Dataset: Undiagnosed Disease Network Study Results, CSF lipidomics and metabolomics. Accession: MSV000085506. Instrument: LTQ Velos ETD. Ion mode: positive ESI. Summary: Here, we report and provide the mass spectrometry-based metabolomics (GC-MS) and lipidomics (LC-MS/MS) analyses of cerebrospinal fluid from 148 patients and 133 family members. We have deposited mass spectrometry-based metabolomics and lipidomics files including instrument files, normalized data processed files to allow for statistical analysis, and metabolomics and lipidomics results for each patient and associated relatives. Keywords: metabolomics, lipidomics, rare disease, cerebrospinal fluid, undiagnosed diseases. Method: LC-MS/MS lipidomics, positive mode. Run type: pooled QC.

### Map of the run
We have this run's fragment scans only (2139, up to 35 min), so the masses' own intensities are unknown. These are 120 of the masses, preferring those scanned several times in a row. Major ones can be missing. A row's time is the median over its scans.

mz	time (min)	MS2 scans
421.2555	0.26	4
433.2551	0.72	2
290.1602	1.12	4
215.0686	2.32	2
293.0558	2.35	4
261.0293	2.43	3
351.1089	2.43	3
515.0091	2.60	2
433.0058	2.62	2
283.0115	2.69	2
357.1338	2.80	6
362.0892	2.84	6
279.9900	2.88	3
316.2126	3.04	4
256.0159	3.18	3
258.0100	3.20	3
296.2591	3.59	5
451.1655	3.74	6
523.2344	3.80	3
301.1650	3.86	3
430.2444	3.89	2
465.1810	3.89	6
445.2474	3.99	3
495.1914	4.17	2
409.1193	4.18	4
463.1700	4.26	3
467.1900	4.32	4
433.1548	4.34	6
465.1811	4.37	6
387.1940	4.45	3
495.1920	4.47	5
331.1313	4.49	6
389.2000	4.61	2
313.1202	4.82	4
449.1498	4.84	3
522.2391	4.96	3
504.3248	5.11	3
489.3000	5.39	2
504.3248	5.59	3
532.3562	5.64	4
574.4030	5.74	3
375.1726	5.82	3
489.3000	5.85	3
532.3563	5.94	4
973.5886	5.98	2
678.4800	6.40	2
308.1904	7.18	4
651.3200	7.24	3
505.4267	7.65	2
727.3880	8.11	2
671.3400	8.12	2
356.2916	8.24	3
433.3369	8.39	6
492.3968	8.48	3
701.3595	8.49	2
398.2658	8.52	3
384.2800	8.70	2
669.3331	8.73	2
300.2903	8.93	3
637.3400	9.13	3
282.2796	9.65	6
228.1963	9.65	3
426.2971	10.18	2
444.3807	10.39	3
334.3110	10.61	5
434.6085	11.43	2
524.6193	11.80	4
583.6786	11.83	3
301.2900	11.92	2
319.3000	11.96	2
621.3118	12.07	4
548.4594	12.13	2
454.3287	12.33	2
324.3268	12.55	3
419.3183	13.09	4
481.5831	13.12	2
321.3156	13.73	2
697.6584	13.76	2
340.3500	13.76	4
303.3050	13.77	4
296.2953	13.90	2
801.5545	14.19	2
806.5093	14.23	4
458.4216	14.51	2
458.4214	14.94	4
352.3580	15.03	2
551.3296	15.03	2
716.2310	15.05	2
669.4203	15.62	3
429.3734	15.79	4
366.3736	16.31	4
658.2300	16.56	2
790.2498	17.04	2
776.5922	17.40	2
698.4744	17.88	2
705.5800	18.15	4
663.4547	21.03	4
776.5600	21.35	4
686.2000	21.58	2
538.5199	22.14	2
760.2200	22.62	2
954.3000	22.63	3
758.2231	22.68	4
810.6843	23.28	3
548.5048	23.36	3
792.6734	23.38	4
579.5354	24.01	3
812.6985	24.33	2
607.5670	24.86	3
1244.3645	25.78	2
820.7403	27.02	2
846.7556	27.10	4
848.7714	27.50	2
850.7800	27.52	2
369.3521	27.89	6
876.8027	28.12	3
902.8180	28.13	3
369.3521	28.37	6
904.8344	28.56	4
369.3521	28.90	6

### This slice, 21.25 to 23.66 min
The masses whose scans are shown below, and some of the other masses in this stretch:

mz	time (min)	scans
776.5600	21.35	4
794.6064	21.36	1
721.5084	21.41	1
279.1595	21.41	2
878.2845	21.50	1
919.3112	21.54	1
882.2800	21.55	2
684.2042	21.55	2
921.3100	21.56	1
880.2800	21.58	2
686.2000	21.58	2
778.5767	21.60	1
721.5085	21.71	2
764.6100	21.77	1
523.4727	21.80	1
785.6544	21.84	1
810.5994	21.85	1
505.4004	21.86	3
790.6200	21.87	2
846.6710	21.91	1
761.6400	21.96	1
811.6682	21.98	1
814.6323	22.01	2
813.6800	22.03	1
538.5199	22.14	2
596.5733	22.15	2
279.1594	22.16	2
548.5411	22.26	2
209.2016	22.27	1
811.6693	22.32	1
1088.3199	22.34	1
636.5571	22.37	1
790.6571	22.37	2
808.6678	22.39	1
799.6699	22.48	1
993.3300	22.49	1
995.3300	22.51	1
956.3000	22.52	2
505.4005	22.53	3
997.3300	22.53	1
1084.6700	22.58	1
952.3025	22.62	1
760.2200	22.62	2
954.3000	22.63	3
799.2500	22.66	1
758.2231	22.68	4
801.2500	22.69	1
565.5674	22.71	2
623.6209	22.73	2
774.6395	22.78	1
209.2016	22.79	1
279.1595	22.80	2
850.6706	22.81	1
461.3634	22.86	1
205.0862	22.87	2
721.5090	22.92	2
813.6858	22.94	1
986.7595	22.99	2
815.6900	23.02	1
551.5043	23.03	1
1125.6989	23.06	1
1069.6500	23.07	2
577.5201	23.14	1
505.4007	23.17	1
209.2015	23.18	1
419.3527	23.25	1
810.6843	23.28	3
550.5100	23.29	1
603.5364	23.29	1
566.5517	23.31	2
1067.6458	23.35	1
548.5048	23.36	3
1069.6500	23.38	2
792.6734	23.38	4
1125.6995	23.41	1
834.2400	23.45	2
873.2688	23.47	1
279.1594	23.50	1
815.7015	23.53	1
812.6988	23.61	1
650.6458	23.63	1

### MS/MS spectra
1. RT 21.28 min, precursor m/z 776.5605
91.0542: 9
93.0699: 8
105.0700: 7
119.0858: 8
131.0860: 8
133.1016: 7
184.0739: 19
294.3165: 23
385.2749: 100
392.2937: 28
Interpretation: Composition C45H79NO7P+; not identified further. Class: Glycerophospholipids.
Annotated peaks: 392.2937 C20H43NO4P+; 385.2749 C25H37O3+; 294.3165 C20H40N+; 184.0739 C5H15NO4P+; 133.1016 C10H13+; 131.0860 C10H11+; 119.0858 C9H11+; 105.0700 C8H9+; 93.0699 C7H9+; 91.0542 C7H7+

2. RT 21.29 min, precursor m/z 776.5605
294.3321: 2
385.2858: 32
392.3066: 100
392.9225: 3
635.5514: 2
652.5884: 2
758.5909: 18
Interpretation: Composition C45H79NO7P+; not identified further. Class: Glycerophospholipids. A better scan would help confirm this.

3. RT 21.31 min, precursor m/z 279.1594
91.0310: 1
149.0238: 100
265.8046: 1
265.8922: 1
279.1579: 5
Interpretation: Ion C16H23O4+, likely [M+H]+ of C16H22O4; structure open. Class: Benzene and substituted derivatives.
Structure candidates for C16H22O4 [M+H]+, most likely first: Octyl hydrogen phthalate, CCCCCCCCOC(=O)c1ccccc1C(=O)O, p=26%; Dibutyl phthalate, CCCCOC(=O)c1ccccc1C(=O)OCCCC, p=8%; Diisobutyl phthalate, CC(C)COC(=O)c1ccccc1C(=O)OCC(C)C, p=7%; none of these, p=59%
Annotated peaks: 279.1579 C16H23O4+ precursor; 149.0238 C8H5O3+

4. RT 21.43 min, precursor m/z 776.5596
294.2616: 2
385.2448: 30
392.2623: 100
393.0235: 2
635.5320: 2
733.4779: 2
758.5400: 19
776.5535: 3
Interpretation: Composition C45H79NO7P+; not identified further. A better scan would help confirm this.

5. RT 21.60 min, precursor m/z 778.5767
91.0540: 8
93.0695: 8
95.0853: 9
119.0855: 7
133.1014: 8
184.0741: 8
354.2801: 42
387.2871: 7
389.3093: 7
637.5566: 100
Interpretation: Composition C45H81NO7P+; not identified further. Class: Glycerophospholipids.
Annotated peaks: 637.5566 C43H73O3+; 354.2801 C24H36NO+; 184.0741 C5H15NO4P+; 133.1014 C10H13+; 119.0855 C9H11+; 95.0853 C7H11+; 93.0695 C7H9+; 91.0540 C7H7+

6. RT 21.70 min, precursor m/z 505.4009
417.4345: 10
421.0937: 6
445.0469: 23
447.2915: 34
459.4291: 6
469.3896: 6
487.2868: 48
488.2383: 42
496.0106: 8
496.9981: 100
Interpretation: Ion formula probably C30H53N2O4+. A better scan would help confirm this. Much of the strong signal is not assigned to this ion.

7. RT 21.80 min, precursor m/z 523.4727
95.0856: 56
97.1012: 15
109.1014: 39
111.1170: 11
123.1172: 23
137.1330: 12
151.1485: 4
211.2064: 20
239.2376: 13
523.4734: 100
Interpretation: Composition C33H63O4+; not identified further. Class: Glycerolipids.
Annotated peaks: 523.4734 C33H63O4+ precursor; 239.2376 C16H31O+; 211.2064 C14H27O+; 151.1485 C11H19+; 137.1330 C10H17+; 123.1172 C9H15+; 111.1170 C8H15+; 109.1014 C8H13+; 97.1012 C7H13+; 95.0856 C7H11+

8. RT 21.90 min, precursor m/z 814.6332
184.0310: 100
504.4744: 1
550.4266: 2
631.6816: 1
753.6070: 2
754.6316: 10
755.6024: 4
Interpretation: Ion formula probably C46H89NO8P+. Class: Glycerophospholipids.

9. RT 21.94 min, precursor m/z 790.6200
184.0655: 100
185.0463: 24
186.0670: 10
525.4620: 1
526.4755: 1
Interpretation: Ion formula probably C47H84NO8+. A better scan would help confirm this. Much of the strong signal is not assigned to this ion.

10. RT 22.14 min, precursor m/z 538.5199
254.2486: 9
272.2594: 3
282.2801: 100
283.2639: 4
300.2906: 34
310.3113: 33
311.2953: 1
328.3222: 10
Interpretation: Ion C34H68NO3+, likely [M+H]+ of C34H67NO3; structure open. Class: Fatty Acyls.
Structure candidates for C34H67NO3 [M+H]+, most likely first: 2-(hexadecanoylamino)ethyl hexadecanoate, CCCCCCCCCCCCCCCC(=O)NCCOC(=O)CCCCCCCCCCCCCCC, p=25%; N-hexadecanoyl-N-(2-hydroxyethyl)hexadecanamide, CCCCCCCCCCCCCCCC(=O)N(CCO)C(=O)CCCCCCCCCCCCCCC, p=6%; none of these, p=69%
Annotated peaks: 328.3222 C20H42NO2+; 310.3113 C20H40NO+; 300.2906 C18H38NO2+; 282.2801 C18H36NO+; 254.2486 C16H32NO+

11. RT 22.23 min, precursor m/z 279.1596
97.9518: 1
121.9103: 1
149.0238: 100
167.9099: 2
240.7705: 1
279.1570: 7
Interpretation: Ion C16H23O4+, likely [M+H]+ of C16H22O4; structure open. Class: Benzene and substituted derivatives.
Structure candidates for C16H22O4 [M+H]+, most likely first: Dibutyl phthalate, CCCCOC(=O)c1ccccc1C(=O)OCCCC, p=27%; Diisobutyl phthalate, CC(C)COC(=O)c1ccccc1C(=O)OCC(C)C, p=7%; Octyl hydrogen phthalate, CCCCCCCCOC(=O)c1ccccc1C(=O)O, p=7%; none of these, p=59%
Annotated peaks: 279.1570 C16H23O4+ precursor; 149.0238 C8H5O3+

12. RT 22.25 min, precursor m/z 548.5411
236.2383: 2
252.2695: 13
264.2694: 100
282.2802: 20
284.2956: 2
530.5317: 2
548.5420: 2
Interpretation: The fragments point to ceramide: Cer 18:1;O2/18:0, C36H71NO3, [M+H-H2O]+. Double-bond positions are not determined.
Annotated peaks: 548.5420 C36H70NO2+ precursor; 282.2802 C18H36NO+; 264.2694 C18H34N+; 252.2695 C17H34N+

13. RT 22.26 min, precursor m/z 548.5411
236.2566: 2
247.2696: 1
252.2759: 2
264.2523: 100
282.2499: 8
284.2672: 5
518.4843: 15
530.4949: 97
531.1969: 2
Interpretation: Composition C36H70NO2+; not identified further. A better scan would help confirm this. Much of the strong signal is not assigned to this ion.

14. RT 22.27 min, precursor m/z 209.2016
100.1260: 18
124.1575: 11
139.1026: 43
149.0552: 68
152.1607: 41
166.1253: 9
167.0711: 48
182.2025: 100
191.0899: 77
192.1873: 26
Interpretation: Composition C13H25N2+; not identified further. A better scan would help confirm this. Much of the strong signal is not assigned to this ion.

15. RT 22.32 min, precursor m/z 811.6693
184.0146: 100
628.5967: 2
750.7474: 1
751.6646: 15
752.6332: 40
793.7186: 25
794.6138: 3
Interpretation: Likely the lipid SM 42:3;O2 (C47H91N2O6P, [M+H]+). A better scan would help confirm this.
Annotated peaks: 752.6332 C45H87NO5P+

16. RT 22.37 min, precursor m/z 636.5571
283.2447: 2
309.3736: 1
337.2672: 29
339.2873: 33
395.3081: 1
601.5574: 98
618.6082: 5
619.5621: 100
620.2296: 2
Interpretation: Ion formula probably C39H74NO5+. A better scan would help confirm this. Much of the strong signal is not assigned to this ion.

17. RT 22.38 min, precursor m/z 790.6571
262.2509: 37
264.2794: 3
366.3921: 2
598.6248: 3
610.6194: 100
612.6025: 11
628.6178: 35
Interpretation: Ion formula probably C48H88NO7+. A better scan would help confirm this. Much of the strong signal is not assigned to this ion.

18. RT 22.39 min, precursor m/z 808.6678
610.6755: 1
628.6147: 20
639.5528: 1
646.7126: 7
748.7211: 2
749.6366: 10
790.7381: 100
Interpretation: Ion formula probably C48H90NO8+. Much of the strong signal is not assigned to this ion.

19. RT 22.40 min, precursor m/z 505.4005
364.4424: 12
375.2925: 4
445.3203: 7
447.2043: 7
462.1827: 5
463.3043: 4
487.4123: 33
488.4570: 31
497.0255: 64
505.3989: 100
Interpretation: Ion formula probably C30H53N2O4+. A better scan would help confirm this.

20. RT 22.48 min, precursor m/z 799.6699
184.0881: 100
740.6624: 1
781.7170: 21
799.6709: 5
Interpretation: A weak lead: SM 41:2;O2, C46H92N2O6P, [M]+. A better scan would help confirm this.
Annotated peaks: 799.6709 C46H92N2O6P+ precursor; 184.0881 C13H12O+•

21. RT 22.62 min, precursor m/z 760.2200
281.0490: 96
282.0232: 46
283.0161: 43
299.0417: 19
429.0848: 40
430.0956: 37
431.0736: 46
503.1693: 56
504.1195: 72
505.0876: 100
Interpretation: Reads as siloxane background ion. A better scan would help confirm this.

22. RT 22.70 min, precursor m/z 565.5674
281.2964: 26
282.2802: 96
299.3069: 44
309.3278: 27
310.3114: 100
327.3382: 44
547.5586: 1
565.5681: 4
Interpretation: Likely N-[2-(hexadecanoylamino)ethyl]octadecanamide, CCCCCCCCCCCCCCCCCC(=O)NCCNC(=O)CCCCCCCCCCCCCCC or a close isomer (C36H72N2O2, [M+H]+). Class: Fatty Acyls.
Annotated peaks: 565.5681 C36H73N2O2+ precursor; 327.3382 C20H43N2O+; 310.3114 C20H40NO+; 309.3278 C20H41N2+; 299.3069 C18H39N2O+; 282.2802 C18H36NO+; 281.2964 C18H37N2+

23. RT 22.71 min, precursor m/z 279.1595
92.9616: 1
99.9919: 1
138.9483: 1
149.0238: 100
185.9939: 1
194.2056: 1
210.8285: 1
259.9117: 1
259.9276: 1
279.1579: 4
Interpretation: Ion C16H23O4+, likely [M+H]+ of C16H22O4; structure open. Class: Benzene and substituted derivatives.
Annotated peaks: 279.1579 C16H23O4+ precursor; 149.0238 C8H5O3+

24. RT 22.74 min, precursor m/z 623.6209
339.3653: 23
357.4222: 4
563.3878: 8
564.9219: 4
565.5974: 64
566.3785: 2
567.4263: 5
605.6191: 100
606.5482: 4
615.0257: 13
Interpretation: Reads as inorganic or metal-containing ion. A better scan would help confirm this.

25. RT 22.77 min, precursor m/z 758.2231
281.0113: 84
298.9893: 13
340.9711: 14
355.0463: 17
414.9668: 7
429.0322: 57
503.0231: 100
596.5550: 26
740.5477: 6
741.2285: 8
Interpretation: Reads as siloxane background ion. A better scan would help confirm this.

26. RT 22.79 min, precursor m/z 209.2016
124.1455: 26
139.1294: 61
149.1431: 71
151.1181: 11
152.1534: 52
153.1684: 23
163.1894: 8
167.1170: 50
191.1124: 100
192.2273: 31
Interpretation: Composition C13H25N2+; not identified further. A better scan would help confirm this. Much of the strong signal is not assigned to this ion.

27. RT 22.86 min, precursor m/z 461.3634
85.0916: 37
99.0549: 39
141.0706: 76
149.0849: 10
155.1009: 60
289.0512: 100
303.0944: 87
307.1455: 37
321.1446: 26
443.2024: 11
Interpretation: Composition C29H49O4+; not identified further. A better scan would help confirm this. Much of the strong signal is not assigned to this ion.

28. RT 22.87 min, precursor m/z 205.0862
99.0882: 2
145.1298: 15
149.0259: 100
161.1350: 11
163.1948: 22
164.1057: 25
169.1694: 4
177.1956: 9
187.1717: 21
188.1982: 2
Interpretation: Ion formula probably C12H13O3+. A better scan would help confirm this. Much of the strong signal is not assigned to this ion.

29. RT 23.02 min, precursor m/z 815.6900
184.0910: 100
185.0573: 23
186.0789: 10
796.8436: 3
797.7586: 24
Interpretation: Ion formula probably C47H94N2O6P+. The selected precursor is its M+2 isotope peak.

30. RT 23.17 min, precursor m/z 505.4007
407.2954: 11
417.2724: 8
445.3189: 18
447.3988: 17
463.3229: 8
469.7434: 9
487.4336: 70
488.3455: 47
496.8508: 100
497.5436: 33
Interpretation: Ion formula probably C30H53N2O4+. A better scan would help confirm this.

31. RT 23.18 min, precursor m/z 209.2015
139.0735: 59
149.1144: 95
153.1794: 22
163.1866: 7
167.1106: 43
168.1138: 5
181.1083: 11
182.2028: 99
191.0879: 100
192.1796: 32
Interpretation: Composition C13H25N2+; not identified further. A better scan would help confirm this.

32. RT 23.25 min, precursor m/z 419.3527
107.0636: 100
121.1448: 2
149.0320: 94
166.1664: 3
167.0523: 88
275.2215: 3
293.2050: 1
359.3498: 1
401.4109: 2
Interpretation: Ion formula probably C27H47O3+. A better scan would help confirm this. Much of the strong signal is not assigned to this ion.

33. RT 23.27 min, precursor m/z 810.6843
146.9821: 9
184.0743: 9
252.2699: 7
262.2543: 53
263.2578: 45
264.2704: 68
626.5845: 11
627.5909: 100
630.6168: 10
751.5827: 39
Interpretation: hexosylceramide; HexCer 42:2;O2; C48H91NO8; [M+H]+.
Annotated peaks: 262.2543 C18H32N+; 252.2699 C17H34N+

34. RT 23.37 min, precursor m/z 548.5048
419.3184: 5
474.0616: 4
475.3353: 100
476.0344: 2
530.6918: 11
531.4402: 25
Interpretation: Composition C35H66NO3+; not identified further. A better scan would help confirm this. Much of the strong signal is not assigned to this ion.

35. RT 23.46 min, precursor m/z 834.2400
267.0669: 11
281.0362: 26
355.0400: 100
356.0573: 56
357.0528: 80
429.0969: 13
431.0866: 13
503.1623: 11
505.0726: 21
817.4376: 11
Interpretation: Reads as siloxane background ion. A better scan would help confirm this.

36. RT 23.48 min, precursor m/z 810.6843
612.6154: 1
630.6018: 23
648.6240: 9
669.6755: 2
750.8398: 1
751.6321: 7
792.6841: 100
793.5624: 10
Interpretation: Ion formula probably C48H92NO8+. A better scan would help confirm this.

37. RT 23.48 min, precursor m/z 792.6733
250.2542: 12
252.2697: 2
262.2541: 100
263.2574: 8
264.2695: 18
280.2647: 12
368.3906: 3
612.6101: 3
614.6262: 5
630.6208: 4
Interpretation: A weak lead: HexCer 42:2;O2, C48H91NO8, [M+H-H2O]+.
Annotated peaks: 630.6208 C42H80NO2+; 614.6262 C42H80NO+; 280.2647 C18H34NO+; 264.2695 C18H34N+; 262.2541 C18H32N+; 250.2542 C17H32N+

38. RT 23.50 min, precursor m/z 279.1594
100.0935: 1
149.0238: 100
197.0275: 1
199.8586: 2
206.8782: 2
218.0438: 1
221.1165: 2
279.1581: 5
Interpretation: Ion C16H23O4+, likely [M+H]+ of C16H22O4; structure open. Class: Benzene and substituted derivatives.
Annotated peaks: 279.1581 C16H23O4+ precursor; 149.0238 C8H5O3+

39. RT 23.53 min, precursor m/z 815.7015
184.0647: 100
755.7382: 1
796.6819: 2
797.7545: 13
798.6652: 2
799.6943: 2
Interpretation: Ion formula probably C47H96N2O6P+.

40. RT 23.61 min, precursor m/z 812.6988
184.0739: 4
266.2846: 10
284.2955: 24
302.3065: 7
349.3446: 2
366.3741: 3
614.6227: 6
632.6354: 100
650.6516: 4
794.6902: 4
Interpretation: A weak lead: HexCer 42:1;O2, C48H93NO8, [M+H]+.
Annotated peaks: 632.6354 C42H82NO2+; 302.3065 C18H40NO2+; 284.2955 C18H38NO+; 266.2846 C18H36N+

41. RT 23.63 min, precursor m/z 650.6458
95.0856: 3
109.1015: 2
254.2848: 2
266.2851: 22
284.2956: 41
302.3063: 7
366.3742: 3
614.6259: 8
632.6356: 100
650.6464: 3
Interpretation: A weak lead: Cer 42:1;O2, C42H83NO3, [M+H]+.
Annotated peaks: 650.6464 C42H84NO3+ precursor; 632.6356 C42H82NO2+; 614.6259 C42H80NO+; 302.3063 C18H40NO2+; 284.2956 C18H38NO+; 266.2851 C18H36N+

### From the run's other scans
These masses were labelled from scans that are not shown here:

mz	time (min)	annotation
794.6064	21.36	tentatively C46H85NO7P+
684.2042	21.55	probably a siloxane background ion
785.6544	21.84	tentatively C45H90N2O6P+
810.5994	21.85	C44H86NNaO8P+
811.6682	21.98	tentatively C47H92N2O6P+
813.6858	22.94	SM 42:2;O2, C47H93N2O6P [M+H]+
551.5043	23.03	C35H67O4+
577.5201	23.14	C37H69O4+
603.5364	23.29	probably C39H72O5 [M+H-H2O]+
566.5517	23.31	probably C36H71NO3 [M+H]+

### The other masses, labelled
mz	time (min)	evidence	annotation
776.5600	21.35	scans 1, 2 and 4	C45H79NO7P+
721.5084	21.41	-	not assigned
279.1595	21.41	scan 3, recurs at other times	probably C16H22O4 [M+H]+ (perhaps background, or a peak's tail)
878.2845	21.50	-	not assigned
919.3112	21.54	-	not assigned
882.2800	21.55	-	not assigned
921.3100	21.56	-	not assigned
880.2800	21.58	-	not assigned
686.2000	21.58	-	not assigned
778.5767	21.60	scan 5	C45H81NO7P+
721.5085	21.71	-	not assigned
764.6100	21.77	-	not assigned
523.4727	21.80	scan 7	C33H63O4+
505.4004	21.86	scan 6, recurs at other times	tentatively C30H53N2O4+ (the spectrum may be mixed) (perhaps background, or a peak's tail)
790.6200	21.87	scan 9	tentatively C47H84NO8+ (the spectrum may be mixed)
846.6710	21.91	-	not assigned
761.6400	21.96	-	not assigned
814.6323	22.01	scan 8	tentatively C46H89NO8P+
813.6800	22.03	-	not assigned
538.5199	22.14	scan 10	probably C34H67NO3 [M+H]+
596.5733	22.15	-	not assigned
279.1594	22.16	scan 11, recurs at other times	probably C16H22O4 [M+H]+ (perhaps background, or a peak's tail)
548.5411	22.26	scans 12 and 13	Cer 18:1;O2/18:0, C36H71NO3 [M+H-H2O]+
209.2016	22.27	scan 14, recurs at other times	probably C13H25N2+ (the spectrum may be mixed) (perhaps background, or a peak's tail)
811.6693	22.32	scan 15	likely SM 42:3;O2, C47H91N2O6P [M+H]+
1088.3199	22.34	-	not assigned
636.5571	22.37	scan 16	tentatively C39H74NO5+ (the spectrum may be mixed)
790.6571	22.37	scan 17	tentatively C48H88NO7+ (the spectrum may be mixed)
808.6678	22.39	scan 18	tentatively C48H90NO8+ (the spectrum may be mixed)
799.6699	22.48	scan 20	tentatively SM 41:2;O2, C46H92N2O6P [M]+
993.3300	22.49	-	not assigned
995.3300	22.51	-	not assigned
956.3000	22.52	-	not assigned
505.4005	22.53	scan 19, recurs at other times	tentatively C30H53N2O4+ (perhaps background, or a peak's tail)
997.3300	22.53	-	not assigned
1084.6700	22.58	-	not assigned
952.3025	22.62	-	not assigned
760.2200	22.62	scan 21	probably a siloxane background ion
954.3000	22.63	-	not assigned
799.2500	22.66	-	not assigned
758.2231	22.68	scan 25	probably a siloxane background ion
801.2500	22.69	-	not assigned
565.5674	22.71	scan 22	likely N-[2-(hexadecanoylamino)ethyl]octadecanamide or an isomer, C36H72N2O2 [M+H]+, usually a lab contaminant
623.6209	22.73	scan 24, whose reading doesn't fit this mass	not assigned
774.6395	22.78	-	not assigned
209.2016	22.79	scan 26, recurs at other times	probably C13H25N2+ (the spectrum may be mixed) (perhaps background, or a peak's tail)
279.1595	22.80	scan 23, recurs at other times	probably C16H22O4 [M+H]+ (perhaps background, or a peak's tail)
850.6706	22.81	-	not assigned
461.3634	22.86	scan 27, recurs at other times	probably C29H49O4+ (the spectrum may be mixed) (perhaps background, or a peak's tail)
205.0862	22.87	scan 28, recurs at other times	tentatively C12H13O3+ (the spectrum may be mixed) (perhaps background, or a peak's tail)
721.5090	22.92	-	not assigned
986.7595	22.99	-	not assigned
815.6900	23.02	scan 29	perhaps an isotope peak of C47H94N2O6P+
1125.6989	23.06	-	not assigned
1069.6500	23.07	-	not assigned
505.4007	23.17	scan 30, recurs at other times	tentatively C30H53N2O4+ (perhaps background, or a peak's tail)
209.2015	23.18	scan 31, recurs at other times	probably C13H25N2+ (perhaps background, or a peak's tail)
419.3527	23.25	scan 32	tentatively C27H47O3+ (the spectrum may be mixed)
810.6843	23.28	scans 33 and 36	HexCer 42:2;O2, C48H91NO8 [M+H]+
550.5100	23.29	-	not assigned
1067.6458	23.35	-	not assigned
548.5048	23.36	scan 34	probably C35H66NO3+ (the spectrum may be mixed)
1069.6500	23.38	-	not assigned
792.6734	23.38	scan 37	tentatively HexCer 42:2;O2, C48H91NO8 [M+H-H2O]+
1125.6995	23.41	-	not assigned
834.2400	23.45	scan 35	probably a siloxane background ion
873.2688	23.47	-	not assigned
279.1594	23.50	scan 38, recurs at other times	probably C16H22O4 [M+H]+ (perhaps background, or a peak's tail)
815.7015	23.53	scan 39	tentatively C47H96N2O6P+
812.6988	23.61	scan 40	tentatively HexCer 42:1;O2, C48H93NO8 [M+H]+
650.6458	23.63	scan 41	tentatively Cer 42:1;O2, C42H83NO3 [M+H]+